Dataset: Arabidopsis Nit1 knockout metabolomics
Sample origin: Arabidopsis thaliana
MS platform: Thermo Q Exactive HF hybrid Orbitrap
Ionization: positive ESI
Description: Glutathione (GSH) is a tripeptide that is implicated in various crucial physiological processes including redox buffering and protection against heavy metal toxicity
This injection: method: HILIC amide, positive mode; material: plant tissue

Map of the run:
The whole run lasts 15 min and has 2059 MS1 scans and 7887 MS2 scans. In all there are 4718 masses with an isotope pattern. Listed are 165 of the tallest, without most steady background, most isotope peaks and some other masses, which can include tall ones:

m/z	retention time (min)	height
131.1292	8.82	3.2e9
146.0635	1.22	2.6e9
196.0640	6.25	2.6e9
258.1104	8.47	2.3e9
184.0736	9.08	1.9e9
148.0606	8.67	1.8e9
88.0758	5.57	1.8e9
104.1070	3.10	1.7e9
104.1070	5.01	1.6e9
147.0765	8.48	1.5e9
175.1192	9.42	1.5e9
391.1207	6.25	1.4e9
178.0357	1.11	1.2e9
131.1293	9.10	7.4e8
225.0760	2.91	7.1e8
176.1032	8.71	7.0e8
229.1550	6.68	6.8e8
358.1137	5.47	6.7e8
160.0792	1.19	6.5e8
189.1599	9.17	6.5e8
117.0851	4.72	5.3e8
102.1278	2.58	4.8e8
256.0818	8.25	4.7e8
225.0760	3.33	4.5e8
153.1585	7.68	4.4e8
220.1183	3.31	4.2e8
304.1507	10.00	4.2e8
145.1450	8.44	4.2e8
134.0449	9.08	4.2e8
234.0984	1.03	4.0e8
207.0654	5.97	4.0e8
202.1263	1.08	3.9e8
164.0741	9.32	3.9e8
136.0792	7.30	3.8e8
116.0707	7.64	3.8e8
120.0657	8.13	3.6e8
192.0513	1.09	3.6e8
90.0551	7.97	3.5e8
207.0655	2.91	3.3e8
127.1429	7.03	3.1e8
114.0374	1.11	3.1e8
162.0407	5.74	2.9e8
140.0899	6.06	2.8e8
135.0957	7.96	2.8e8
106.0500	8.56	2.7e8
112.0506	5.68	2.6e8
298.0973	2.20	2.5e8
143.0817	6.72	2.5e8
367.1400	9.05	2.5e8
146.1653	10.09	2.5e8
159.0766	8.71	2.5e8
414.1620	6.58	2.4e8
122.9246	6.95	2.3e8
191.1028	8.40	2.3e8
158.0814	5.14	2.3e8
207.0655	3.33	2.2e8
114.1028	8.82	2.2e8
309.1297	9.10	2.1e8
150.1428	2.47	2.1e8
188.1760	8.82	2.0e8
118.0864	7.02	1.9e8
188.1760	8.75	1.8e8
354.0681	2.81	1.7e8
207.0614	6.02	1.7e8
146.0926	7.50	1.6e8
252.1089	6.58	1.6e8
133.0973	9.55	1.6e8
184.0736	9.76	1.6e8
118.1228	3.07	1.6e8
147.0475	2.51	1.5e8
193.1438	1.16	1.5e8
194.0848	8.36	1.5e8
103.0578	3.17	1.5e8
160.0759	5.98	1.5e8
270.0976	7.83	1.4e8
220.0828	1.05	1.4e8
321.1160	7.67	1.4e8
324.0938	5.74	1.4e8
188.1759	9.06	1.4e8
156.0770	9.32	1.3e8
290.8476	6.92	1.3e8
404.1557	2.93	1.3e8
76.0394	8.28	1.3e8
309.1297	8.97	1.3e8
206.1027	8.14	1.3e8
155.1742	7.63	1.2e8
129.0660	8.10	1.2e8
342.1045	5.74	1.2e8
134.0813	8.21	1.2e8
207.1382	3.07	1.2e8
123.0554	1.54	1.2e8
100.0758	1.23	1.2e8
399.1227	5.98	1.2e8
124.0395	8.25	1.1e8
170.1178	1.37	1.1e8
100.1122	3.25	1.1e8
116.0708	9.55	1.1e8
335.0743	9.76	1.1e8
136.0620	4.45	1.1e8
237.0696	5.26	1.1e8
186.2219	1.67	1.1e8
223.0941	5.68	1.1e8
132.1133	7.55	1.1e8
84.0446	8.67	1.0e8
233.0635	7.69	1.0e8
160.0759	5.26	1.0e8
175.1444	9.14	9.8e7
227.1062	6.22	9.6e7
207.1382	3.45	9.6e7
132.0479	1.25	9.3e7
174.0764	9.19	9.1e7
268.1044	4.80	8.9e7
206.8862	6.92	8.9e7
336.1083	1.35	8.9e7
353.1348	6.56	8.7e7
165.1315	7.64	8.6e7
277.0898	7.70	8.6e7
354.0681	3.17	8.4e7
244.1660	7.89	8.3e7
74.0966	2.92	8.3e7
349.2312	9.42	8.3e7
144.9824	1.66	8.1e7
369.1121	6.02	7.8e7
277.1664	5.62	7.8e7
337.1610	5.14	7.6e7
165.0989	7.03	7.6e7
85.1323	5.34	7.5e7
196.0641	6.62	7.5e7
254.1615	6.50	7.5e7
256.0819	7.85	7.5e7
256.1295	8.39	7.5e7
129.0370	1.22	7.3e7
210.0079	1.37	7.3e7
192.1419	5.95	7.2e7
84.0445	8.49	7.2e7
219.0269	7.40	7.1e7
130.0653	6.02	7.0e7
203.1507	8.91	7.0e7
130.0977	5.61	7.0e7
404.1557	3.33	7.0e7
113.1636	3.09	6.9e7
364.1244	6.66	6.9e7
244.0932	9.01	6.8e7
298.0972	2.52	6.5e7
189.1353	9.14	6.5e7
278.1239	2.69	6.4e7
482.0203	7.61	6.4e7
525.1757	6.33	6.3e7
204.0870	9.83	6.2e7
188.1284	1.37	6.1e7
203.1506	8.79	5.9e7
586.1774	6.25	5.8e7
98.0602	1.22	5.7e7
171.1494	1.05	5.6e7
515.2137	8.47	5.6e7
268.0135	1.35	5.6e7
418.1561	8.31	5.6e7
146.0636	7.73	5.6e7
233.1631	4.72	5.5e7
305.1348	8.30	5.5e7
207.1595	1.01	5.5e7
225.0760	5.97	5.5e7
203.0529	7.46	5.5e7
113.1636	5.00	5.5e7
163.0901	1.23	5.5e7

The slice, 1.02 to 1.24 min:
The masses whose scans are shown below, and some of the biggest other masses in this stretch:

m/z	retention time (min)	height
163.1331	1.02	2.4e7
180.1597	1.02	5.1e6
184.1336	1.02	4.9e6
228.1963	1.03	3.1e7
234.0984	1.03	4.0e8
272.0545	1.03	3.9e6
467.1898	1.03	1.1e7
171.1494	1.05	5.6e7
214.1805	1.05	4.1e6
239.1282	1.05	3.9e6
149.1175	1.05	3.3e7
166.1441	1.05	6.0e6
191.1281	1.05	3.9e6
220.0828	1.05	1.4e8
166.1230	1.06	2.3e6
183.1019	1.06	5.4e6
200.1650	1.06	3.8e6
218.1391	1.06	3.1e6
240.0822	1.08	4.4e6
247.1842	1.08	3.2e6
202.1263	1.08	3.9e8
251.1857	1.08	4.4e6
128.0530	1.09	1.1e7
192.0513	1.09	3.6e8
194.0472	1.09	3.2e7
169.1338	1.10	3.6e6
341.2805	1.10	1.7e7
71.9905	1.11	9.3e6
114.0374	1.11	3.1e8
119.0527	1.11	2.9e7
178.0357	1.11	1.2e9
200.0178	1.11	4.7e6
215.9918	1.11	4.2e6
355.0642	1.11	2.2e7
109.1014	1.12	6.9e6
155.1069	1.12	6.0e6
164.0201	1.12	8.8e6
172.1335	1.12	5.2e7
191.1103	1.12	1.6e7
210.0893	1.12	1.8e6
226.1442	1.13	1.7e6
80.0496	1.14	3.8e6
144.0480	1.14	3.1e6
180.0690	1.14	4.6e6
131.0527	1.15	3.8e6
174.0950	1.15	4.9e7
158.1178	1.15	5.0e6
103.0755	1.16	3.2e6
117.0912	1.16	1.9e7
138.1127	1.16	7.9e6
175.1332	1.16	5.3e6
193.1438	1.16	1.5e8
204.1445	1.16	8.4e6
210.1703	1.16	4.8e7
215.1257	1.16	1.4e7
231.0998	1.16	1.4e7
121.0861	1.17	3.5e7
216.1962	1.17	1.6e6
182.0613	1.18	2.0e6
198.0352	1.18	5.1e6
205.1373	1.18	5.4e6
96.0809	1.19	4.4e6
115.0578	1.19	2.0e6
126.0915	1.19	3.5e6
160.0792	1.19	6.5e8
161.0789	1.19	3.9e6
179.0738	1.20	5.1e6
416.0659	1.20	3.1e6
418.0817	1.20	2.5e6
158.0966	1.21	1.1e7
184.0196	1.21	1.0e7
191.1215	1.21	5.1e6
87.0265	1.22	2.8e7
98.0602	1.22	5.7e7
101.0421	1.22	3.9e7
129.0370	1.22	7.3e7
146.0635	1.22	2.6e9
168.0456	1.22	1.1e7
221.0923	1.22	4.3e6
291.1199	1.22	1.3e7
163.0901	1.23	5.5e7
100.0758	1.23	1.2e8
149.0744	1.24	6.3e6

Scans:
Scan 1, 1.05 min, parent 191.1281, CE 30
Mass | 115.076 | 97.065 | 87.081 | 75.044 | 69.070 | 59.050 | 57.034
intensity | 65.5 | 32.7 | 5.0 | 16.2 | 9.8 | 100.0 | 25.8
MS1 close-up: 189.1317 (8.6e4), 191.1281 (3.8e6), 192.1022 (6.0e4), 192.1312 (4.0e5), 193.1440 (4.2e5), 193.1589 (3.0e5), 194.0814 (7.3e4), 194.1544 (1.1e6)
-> Assigned ions: 115.076 C6H11O2+, 97.065 C6H9O+, 59.050 C3H7O+. Ion C9H19O4+, likely [M+H]+ of C9H18O4; structure open.

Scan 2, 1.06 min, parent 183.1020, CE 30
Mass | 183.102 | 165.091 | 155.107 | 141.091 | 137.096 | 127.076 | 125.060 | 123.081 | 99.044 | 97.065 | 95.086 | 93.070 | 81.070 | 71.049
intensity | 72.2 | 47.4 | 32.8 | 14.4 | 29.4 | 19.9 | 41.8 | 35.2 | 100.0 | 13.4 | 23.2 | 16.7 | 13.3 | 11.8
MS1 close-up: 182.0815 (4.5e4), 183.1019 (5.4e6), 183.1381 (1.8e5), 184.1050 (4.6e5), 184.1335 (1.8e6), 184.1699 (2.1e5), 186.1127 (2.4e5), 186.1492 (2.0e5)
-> Fragment formulas: 165.091 C10H13O2+, 125.060 C7H9O2+, 99.044 C5H7O2+. Composition C10H15O3+; not identified further. May be an in-source fragment.

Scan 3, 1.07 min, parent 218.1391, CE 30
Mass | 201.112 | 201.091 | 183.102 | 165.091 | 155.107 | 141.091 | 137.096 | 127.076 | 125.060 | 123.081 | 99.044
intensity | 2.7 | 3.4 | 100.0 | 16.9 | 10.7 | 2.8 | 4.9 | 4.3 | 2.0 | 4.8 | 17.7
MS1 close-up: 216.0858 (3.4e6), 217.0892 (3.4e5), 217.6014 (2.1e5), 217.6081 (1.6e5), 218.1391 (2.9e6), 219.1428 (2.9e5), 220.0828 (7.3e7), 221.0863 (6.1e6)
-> Fragment formulas: 183.102 C10H15O3+, 165.091 C10H13O2+, 155.107 C9H15O2+, 99.044 C5H7O2+. Composition C10H20NO4+; not identified further.

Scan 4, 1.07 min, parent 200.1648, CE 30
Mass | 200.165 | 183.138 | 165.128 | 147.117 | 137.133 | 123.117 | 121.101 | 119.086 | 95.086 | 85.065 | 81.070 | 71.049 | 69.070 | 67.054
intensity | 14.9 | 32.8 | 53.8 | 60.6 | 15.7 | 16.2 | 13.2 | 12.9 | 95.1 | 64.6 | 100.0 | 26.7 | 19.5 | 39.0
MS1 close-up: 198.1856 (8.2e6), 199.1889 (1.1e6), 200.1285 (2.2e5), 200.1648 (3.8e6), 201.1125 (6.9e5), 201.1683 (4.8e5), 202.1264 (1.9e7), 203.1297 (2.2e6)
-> Assigned product ions: 165.128 C11H17O+, 147.117 C11H15+, 95.086 C7H11+, 85.065 C5H9O+, 81.070 C6H9+, 67.054 C5H7+. Composition C11H22NO2+; not identified further.

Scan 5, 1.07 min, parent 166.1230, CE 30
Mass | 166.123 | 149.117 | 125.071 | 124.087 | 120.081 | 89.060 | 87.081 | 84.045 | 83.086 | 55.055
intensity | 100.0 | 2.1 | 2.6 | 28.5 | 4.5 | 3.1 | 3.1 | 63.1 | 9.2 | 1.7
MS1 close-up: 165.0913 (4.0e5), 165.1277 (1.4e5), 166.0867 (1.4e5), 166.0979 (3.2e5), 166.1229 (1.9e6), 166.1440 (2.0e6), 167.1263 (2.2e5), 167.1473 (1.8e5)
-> Assigned product ions: 120.081 C8H10N+, 84.045 C4H6NO+, 83.086 C6H11+. Composition C10H16NO+; not identified further.

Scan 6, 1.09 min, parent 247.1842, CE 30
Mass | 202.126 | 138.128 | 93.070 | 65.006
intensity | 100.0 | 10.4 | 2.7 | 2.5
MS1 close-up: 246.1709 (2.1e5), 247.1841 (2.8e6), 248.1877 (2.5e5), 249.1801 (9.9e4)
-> Peaks explained: 202.126 C10H20NOS+, 138.128 C9H16N+. Composition C12H27N2OS+; not identified further.

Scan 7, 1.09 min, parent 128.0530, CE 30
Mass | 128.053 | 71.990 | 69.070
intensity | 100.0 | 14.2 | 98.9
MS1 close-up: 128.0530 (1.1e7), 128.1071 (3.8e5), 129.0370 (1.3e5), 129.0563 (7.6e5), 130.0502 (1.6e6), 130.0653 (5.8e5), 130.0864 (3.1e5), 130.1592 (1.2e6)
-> Peaks explained: 71.990 C2H2NS+, 69.070 C5H9+. Composition C6H10NS+; not identified further.

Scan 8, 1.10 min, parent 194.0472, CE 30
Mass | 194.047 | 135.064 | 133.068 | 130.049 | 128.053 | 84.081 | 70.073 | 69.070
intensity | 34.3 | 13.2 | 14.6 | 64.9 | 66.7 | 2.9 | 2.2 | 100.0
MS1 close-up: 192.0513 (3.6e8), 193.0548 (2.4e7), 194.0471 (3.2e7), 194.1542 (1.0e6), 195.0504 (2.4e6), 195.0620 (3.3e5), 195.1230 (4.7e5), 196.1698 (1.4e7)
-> Peaks explained: 135.064 C6H12FS+, 128.053 C6H10NS+, 69.070 C5H9+. Tentative composition C7H13FNS2+.
Possible structures for C7H12FNS2 [M+H]+ (probability): FCSCCCCCN=C=S (in silico) (0.17) | not listed (0.83)

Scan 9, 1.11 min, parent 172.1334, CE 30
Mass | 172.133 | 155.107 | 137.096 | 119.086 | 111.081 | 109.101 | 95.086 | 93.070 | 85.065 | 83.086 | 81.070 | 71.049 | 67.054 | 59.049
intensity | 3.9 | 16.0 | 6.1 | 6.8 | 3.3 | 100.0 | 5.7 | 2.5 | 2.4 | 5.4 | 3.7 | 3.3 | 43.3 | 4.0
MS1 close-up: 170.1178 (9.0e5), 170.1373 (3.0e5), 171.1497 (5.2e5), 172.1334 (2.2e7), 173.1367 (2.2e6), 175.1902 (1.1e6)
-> Assigned product ions: 109.101 C8H13+, 67.054 C5H7+. Ion C9H18NO2+, likely [M+NH4]+ of C9H14O2; structure open.

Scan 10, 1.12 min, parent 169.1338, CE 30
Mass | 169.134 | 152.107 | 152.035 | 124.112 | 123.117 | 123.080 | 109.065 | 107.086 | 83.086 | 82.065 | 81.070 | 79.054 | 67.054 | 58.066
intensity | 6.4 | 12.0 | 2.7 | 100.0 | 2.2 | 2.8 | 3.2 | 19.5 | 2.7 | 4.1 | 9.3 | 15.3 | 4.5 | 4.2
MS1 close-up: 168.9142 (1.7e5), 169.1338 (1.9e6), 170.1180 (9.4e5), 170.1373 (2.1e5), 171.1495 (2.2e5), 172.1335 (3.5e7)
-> Assigned ions: 152.107 C9H14NO+, 124.112 C8H14N+, 107.086 C8H11+, 79.054 C6H7+. Composition C9H17N2O+; not identified further.

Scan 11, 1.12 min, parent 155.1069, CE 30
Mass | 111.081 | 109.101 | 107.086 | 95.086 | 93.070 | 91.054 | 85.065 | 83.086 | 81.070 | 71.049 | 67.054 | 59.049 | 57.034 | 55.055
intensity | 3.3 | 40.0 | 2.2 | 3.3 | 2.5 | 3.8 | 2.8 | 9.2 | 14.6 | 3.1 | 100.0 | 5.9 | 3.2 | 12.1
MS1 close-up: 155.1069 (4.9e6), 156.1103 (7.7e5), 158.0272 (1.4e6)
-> Elutes with scan 9, and the two masses fit one molecule, C9H14O2, as [M+NH4]+ there and [M+H]+ here. The ion is then C9H15O2+.

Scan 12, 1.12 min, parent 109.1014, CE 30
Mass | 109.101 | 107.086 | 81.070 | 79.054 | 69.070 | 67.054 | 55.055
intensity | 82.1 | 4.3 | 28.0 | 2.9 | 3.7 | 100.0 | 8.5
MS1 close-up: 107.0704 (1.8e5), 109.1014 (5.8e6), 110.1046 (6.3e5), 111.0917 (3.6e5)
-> Appears at about the same time as scan 9, whose fragments include this mass, so it may be a piece formed before the scan. Going by this scan only: Fragments: 81.070 C6H9+, 67.054 C5H7+. Composition C8H13+; not identified further.

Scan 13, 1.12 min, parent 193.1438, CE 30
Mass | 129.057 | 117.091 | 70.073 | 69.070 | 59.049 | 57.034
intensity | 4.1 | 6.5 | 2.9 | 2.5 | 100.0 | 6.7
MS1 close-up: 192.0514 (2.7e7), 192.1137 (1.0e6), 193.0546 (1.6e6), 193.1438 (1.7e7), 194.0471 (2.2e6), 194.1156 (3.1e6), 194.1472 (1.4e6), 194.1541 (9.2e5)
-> Peaks explained: 59.049 C3H7O+, 57.034 C3H5O+. Composition C9H21O4+; not identified further. Likely class: Organooxygen compounds.

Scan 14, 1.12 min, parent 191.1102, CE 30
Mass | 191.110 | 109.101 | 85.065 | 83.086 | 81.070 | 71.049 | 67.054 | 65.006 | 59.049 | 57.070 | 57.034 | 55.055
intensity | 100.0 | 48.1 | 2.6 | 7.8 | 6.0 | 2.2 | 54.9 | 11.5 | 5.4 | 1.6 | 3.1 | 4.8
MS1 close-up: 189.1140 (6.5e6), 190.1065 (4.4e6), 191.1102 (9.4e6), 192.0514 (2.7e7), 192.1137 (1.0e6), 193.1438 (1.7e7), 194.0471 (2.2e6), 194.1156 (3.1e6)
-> Fragments: 109.101 C8H13+, 83.086 C6H11+, 81.070 C6H9+, 67.054 C5H7+, 65.006 CH5OS+, 59.049 C3H7O+. Composition C9H19O2S+; not identified further.

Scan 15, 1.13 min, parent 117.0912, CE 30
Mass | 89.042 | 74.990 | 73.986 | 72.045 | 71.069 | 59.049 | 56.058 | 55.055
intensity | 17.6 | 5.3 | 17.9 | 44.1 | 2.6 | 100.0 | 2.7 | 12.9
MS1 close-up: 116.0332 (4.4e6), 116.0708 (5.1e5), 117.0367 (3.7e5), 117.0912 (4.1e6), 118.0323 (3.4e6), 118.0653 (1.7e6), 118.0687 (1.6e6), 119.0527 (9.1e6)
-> Peaks explained: 59.049 C3H7O+, 55.055 C4H7+. Composition C6H13O2+; not identified further.

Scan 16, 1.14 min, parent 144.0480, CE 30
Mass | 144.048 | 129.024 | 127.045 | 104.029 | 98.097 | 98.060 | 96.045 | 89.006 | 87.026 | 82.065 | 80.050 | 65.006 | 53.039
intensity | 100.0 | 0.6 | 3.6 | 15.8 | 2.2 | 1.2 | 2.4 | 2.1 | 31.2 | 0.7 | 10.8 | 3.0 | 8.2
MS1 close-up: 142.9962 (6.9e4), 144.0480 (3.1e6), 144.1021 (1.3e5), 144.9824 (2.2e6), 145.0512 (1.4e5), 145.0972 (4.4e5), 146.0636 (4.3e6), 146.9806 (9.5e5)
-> Assigned ions: 96.045 C5H6NO+, 89.006 C3H5OS+, 87.026 C4H7S+, 80.050 C5H6N+, 65.006 CH5OS+, 53.039 C4H5+. Composition C6H10NOS+; not identified further.

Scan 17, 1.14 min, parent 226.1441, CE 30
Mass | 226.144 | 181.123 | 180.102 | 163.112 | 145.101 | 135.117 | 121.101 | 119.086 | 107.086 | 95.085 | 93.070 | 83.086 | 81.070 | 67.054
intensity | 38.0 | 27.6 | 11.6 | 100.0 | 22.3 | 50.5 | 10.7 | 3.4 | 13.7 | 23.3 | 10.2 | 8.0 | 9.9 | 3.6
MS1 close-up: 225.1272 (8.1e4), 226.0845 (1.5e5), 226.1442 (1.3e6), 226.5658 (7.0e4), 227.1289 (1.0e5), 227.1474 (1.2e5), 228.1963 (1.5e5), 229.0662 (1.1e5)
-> Composition C12H20NO3+; not identified further.

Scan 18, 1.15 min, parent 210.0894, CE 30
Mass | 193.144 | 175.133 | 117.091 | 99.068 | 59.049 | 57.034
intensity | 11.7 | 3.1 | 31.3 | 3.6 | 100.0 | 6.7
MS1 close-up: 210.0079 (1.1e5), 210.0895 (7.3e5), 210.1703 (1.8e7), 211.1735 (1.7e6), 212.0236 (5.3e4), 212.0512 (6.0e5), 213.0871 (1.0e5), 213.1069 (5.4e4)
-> Composition C9H17KNO2+; not identified further. This ion alone may not settle the call.

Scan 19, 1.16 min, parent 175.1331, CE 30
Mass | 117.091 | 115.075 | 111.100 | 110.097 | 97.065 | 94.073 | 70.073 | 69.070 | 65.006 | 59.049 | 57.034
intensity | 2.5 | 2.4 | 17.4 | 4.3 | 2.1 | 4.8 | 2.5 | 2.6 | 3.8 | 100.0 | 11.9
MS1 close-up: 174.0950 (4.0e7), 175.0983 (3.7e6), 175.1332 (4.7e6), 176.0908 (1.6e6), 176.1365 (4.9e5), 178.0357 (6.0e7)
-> Assigned ions: 59.049 C3H7O+, 57.034 C3H5O+. Ion C9H19O3+, likely [M+H]+ of C9H18O3; structure open.

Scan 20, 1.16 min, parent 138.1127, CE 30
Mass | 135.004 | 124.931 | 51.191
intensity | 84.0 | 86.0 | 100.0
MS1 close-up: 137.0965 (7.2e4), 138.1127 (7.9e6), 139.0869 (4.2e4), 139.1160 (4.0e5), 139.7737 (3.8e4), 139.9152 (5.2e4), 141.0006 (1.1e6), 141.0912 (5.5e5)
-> Composition C5H16NO3+; not identified further. This ion alone may not settle the call.

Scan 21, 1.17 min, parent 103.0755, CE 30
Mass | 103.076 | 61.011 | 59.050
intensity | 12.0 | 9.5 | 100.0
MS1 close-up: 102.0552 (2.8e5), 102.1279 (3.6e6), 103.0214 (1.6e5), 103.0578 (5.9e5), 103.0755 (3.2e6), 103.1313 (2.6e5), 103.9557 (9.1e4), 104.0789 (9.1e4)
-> Composition C5H11O2+; not identified further.
Possible structures (probability): 2,4-Dimethyl-1,3-dioxolane, CC1COC(C)O1 as [M+H]+ (0.17) | 2,2-dimethyl-1,3-dioxolane, CC1(C)OCCO1 as [M+H]+ (0.04) | 2-(2-Methoxyethoxy)ethanol, COCCOCCO as [M+H-H2O]+ (0.03) | not listed (0.76)

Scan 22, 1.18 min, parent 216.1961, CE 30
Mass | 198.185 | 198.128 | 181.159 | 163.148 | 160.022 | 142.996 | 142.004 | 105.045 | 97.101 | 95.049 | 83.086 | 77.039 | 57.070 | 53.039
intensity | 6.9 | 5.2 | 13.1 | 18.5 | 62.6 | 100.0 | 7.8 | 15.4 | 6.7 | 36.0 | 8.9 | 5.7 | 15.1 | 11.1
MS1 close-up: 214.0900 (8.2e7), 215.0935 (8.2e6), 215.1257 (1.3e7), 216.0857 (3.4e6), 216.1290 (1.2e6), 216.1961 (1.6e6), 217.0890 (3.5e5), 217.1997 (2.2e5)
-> Peaks explained: 163.148 C12H19+, 95.049 C6H7O+. Tentative composition C12H26NO2+. Much of the strong signal is not assigned to this ion. The spectrum may be mixed.

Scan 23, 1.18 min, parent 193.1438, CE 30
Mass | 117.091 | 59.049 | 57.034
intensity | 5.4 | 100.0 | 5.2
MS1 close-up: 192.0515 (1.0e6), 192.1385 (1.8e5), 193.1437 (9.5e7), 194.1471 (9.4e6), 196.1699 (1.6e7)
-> Ion C9H21O4+, likely [M+H]+ of C9H20O4; structure open.
Possible structures for C9H20O4 [M+H]+ (probability): 3-[3-(3-hydroxypropoxy)propoxy]propan-1-ol, OCCCOCCCOCCCO (0.15) | 2-[2-(2-hydroxypropoxy)propoxy]propan-1-ol, CC(O)COC(C)COC(C)CO (0.07) | not listed (0.78)

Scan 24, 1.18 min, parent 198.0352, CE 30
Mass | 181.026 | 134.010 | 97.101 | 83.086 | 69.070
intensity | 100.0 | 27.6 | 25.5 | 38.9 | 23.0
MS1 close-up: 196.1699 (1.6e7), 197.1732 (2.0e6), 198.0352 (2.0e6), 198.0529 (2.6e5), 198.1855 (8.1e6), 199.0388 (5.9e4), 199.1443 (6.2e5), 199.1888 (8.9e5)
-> Composition C7H13KNOS+; not identified further. This ion alone may not settle the call. The spectrum may be mixed.

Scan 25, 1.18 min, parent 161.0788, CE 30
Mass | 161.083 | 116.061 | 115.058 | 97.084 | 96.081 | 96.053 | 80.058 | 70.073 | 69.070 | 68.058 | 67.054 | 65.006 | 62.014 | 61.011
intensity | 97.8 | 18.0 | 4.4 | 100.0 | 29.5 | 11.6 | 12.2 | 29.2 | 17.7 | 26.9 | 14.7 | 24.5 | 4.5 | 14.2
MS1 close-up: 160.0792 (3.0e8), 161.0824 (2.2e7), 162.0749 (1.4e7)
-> Fragments with one fitting formula: 96.081 C6H10N+. No formula scored well. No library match. The spectrum may be mixed.

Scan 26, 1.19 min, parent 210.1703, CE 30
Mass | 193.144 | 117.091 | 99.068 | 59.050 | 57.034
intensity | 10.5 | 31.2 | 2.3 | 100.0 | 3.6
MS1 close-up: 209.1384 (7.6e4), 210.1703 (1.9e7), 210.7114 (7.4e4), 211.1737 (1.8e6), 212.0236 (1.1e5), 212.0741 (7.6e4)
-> Elutes with scan 23, and together they fit one molecule, C9H20O4, as [M+H]+ there and [M+NH4]+ here. So this ion is probably C9H24NO4+.
Possible structures for C9H20O4 [M+NH4]+ (probability): 1-[2-(2-hydroxypropoxy)propoxy]propan-2-ol, CC(O)COCC(C)OCC(C)O (0.14) | 3-[3-(3-hydroxypropoxy)propoxy]propan-1-ol, OCCCOCCCOCCCO (0.12) | 2-[2-(2-hydroxypropoxy)propoxy]propan-1-ol, CC(O)COC(C)COC(C)CO (0.07) | not listed (0.67)

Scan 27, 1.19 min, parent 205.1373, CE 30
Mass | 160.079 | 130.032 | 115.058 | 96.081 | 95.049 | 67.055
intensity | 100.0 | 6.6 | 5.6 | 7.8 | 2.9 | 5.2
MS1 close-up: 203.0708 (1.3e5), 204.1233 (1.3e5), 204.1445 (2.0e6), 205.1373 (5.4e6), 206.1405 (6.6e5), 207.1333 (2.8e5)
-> Fragments: 160.079 C7H14NOS+, 115.058 C6H11S+, 96.081 C6H10N+, 67.055 C5H7+. Tentative composition C9H21N2OS+.

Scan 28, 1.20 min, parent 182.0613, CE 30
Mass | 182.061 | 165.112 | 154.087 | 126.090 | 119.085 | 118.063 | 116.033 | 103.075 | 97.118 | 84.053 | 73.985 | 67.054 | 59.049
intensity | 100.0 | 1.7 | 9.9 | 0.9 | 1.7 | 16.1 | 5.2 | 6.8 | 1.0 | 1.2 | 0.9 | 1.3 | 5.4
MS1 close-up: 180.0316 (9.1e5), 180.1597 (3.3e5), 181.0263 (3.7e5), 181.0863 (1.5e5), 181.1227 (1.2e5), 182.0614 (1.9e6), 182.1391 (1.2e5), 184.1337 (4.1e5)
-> Appears at about the same time as scan 24, and the two masses fit one molecule, C7H13NOS, as [M+K]+ there and [M+Na]+ here. Assigned product ions: 118.063 C6H9NNa+, 67.054 C5H7+, 59.049 C3H7O+. [M+Na]+ of C7H13NOS; best candidate, uncertain: 6-methylsulfinylhexanenitrile, C[S+]([O-])CCCCCC#N.

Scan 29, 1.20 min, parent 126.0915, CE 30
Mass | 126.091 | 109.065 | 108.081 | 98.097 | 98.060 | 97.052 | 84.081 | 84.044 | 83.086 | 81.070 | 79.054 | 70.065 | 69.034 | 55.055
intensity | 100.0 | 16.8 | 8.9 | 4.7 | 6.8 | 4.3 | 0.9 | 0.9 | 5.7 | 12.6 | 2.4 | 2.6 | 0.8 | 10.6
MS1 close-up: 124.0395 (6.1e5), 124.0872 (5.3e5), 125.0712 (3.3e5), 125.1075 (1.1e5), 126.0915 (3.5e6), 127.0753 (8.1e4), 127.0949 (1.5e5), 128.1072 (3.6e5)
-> Composition C7H12NO+; not identified further.

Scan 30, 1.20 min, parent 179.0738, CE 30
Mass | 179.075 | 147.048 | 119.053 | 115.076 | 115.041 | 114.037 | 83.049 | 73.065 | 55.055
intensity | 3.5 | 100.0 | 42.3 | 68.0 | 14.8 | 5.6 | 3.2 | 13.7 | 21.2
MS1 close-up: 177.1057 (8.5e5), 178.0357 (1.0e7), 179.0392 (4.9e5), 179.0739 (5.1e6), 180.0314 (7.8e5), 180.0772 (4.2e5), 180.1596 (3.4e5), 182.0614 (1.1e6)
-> Ion C7H15O3S+, likely [M+H]+ of C7H14O3S; structure open.
Possible structures for C7H14O3S [M+H]+ (probability): methyl 5-methylsulfinylpentanoate, COC(=O)CCCCS(C)=O (0.43) | not listed (0.57)

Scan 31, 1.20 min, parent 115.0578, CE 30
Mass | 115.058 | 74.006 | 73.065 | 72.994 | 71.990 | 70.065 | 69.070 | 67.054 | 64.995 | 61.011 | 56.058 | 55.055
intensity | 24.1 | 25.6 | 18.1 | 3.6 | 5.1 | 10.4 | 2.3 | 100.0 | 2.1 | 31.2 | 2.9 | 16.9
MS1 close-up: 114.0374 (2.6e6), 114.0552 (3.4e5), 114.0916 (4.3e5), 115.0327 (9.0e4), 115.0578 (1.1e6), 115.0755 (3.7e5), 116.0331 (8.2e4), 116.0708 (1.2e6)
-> Precursor loses CH4S to 67.054. Fragments with one fitting formula: 67.054 C5H7+, 55.055 C4H7+. No formula scored well. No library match.

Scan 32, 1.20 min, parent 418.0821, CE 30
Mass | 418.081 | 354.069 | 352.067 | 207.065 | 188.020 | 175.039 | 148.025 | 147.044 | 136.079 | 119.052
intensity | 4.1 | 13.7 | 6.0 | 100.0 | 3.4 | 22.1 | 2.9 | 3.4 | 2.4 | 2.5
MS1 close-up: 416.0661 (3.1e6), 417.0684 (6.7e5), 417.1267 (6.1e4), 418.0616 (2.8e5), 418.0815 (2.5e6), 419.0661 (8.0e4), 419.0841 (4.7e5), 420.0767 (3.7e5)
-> No formula scored well. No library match.

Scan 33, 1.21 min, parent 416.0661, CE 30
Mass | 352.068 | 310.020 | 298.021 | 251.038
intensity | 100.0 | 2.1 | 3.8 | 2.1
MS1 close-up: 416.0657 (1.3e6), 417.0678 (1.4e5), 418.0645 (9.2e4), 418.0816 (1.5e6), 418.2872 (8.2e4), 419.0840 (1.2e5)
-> Ion C17H22NO5S3+, likely [M+H]+ of C17H21NO5S3; structure open.

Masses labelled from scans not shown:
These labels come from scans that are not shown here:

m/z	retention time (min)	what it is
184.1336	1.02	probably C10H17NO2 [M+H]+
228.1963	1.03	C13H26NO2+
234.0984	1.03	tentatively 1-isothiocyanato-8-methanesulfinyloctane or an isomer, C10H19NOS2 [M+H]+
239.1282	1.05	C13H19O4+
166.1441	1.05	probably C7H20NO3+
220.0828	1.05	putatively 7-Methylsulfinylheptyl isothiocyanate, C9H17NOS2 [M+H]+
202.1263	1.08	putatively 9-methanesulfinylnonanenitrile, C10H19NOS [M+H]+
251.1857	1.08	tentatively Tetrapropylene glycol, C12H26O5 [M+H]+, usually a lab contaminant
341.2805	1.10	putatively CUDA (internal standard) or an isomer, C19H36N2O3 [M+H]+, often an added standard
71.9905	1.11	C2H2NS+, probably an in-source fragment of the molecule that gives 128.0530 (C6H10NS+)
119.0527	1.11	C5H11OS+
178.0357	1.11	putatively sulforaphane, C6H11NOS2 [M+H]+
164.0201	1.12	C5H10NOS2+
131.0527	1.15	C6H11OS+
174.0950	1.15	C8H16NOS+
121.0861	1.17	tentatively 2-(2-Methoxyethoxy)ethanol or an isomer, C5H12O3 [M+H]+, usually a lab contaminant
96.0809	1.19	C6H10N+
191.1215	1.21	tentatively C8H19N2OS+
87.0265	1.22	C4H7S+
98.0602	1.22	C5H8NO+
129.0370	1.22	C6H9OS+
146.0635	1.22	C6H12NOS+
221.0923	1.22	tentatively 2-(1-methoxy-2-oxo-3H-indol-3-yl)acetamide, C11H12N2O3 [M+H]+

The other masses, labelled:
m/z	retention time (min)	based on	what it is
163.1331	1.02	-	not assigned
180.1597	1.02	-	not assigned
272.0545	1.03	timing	probably [M+K]+ of the molecule that gives 234.0984 (tentatively 1-isothiocyanato-8-methanesulfinyloctane or an isomer)
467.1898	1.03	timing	probably [2M+H]+ of the molecule that gives 234.0984 (tentatively 1-isothiocyanato-8-methanesulfinyloctane or an isomer)
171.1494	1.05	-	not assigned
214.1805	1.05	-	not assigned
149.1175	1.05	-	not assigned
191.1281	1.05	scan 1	probably C9H18O4 [M+H]+
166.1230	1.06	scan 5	C10H16NO+
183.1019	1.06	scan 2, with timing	C10H15O3+, probably an in-source fragment of the molecule that gives 218.1391 (C10H20NO4+)
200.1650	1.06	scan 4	C11H22NO2+
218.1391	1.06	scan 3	C10H20NO4+
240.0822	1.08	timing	probably [M+K]+ of the molecule that gives 202.1263 (putatively 9-methanesulfinylnonanenitrile)
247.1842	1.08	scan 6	C12H27N2OS+
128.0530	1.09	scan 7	C6H10NS+
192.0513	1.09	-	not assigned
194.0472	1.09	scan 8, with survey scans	probably an isotope peak of 192.0513, and not the ion that its scan alone suggests
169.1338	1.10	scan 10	C9H17N2O+
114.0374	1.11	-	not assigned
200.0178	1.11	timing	probably [M+Na]+ of the molecule that gives 178.0357 (putatively sulforaphane)
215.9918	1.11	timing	probably [M+K]+ of the molecule that gives 178.0357 (putatively sulforaphane)
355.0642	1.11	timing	probably [2M+H]+ of the molecule that gives 178.0357 (putatively sulforaphane)
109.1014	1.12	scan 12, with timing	C8H13+, probably an in-source fragment of the molecule that gives 172.1335 (C9H14O2)
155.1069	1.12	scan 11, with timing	probably [M+H]+ of the molecule that gives 172.1335 (C9H14O2)
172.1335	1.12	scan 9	probably C9H14O2 [M+NH4]+
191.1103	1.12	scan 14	C9H19O2S+
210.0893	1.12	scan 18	probably C9H17KNO2+
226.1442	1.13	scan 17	C12H20NO3+
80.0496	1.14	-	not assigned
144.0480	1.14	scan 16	C6H10NOS+
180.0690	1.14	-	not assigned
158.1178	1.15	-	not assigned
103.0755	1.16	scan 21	C5H11O2+
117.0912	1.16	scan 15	C6H13O2+
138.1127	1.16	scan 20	probably C5H16NO3+
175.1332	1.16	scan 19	probably C9H18O3 [M+H]+
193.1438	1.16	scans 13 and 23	probably C9H20O4 [M+H]+
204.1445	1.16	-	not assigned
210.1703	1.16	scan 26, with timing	probably [M+NH4]+ of the molecule that gives 193.1438 (C9H20O4)
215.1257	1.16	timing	probably [M+Na]+ of the molecule that gives 193.1438 (C9H20O4)
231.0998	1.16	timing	probably [M+K]+ of the molecule that gives 193.1438 (C9H20O4)
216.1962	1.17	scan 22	tentatively C12H26NO2+ (the spectrum may be mixed)
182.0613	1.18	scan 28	tentatively 6-methylsulfinylhexanenitrile, C7H13NOS [M+Na]+
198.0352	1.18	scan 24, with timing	probably [M+K]+ of the molecule that gives 182.0613 (tentatively 6-methylsulfinylhexanenitrile)
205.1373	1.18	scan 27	tentatively C9H21N2OS+
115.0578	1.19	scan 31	not assigned
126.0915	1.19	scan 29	C7H12NO+
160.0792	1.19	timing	probably [M+H]+ of the molecule that gives 182.0613 (tentatively 6-methylsulfinylhexanenitrile)
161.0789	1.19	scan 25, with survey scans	probably an isotope peak of 160.0792
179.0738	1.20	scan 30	probably C7H14O3S [M+H]+
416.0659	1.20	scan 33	probably C17H21NO5S3 [M+H]+
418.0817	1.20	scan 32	not assigned
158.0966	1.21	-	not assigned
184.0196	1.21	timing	probably [M+K]+ of the molecule that gives 146.0635 (C6H11NOS)
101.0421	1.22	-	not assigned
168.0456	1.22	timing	probably [M+Na]+ of the molecule that gives 146.0635 (C6H11NOS)
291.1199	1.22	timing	probably [2M+H]+ of the molecule that gives 146.0635 (C6H11NOS)
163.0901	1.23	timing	probably [M+NH4]+ of the molecule that gives 146.0635 (C6H11NOS)
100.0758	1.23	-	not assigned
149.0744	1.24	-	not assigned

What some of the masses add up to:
- At 1.03 min, 3 masses probably come from one molecule, tentatively 1-isothiocyanato-8-methanesulfinyloctane or an isomer (C10H19NOS2): 234.0984 [M+H]+, 272.0545 [M+K]+ and 467.1898 [2M+H]+.
- At 1.08 min, 2 masses probably come from one molecule, putatively 9-methanesulfinylnonanenitrile (C10H19NOS): 202.1263 [M+H]+ and 240.0822 [M+K]+.
- At 1.11 min, 4 masses probably come from one molecule, putatively sulforaphane (C6H11NOS2): 178.0357 [M+H]+, 200.0178 [M+Na]+, 215.9918 [M+K]+ and 355.0642 [2M+H]+.
- At 1.12 min, 3 masses probably come from one molecule, C9H14O2: 172.1335 [M+NH4]+, 155.1069 [M+H]+ and 109.1014 fragment.
- At 1.16 min, 4 masses probably come from one molecule, C9H20O4: 193.1438 [M+H]+, 215.1257 [M+Na]+, 210.1703 [M+NH4]+ and 231.0998 [M+K]+.
- At 1.18 min, 3 masses probably come from one molecule, tentatively 6-methylsulfinylhexanenitrile (C7H13NOS): 182.0613 [M+Na]+, 160.0792 [M+H]+ and 198.0352 [M+K]+.
- At 1.22 min, 5 masses probably come from one molecule, C6H11NOS: 146.0635 [M+H]+, 168.0456 [M+Na]+, 163.0901 [M+NH4]+, 184.0196 [M+K]+ and 291.1199 [2M+H]+.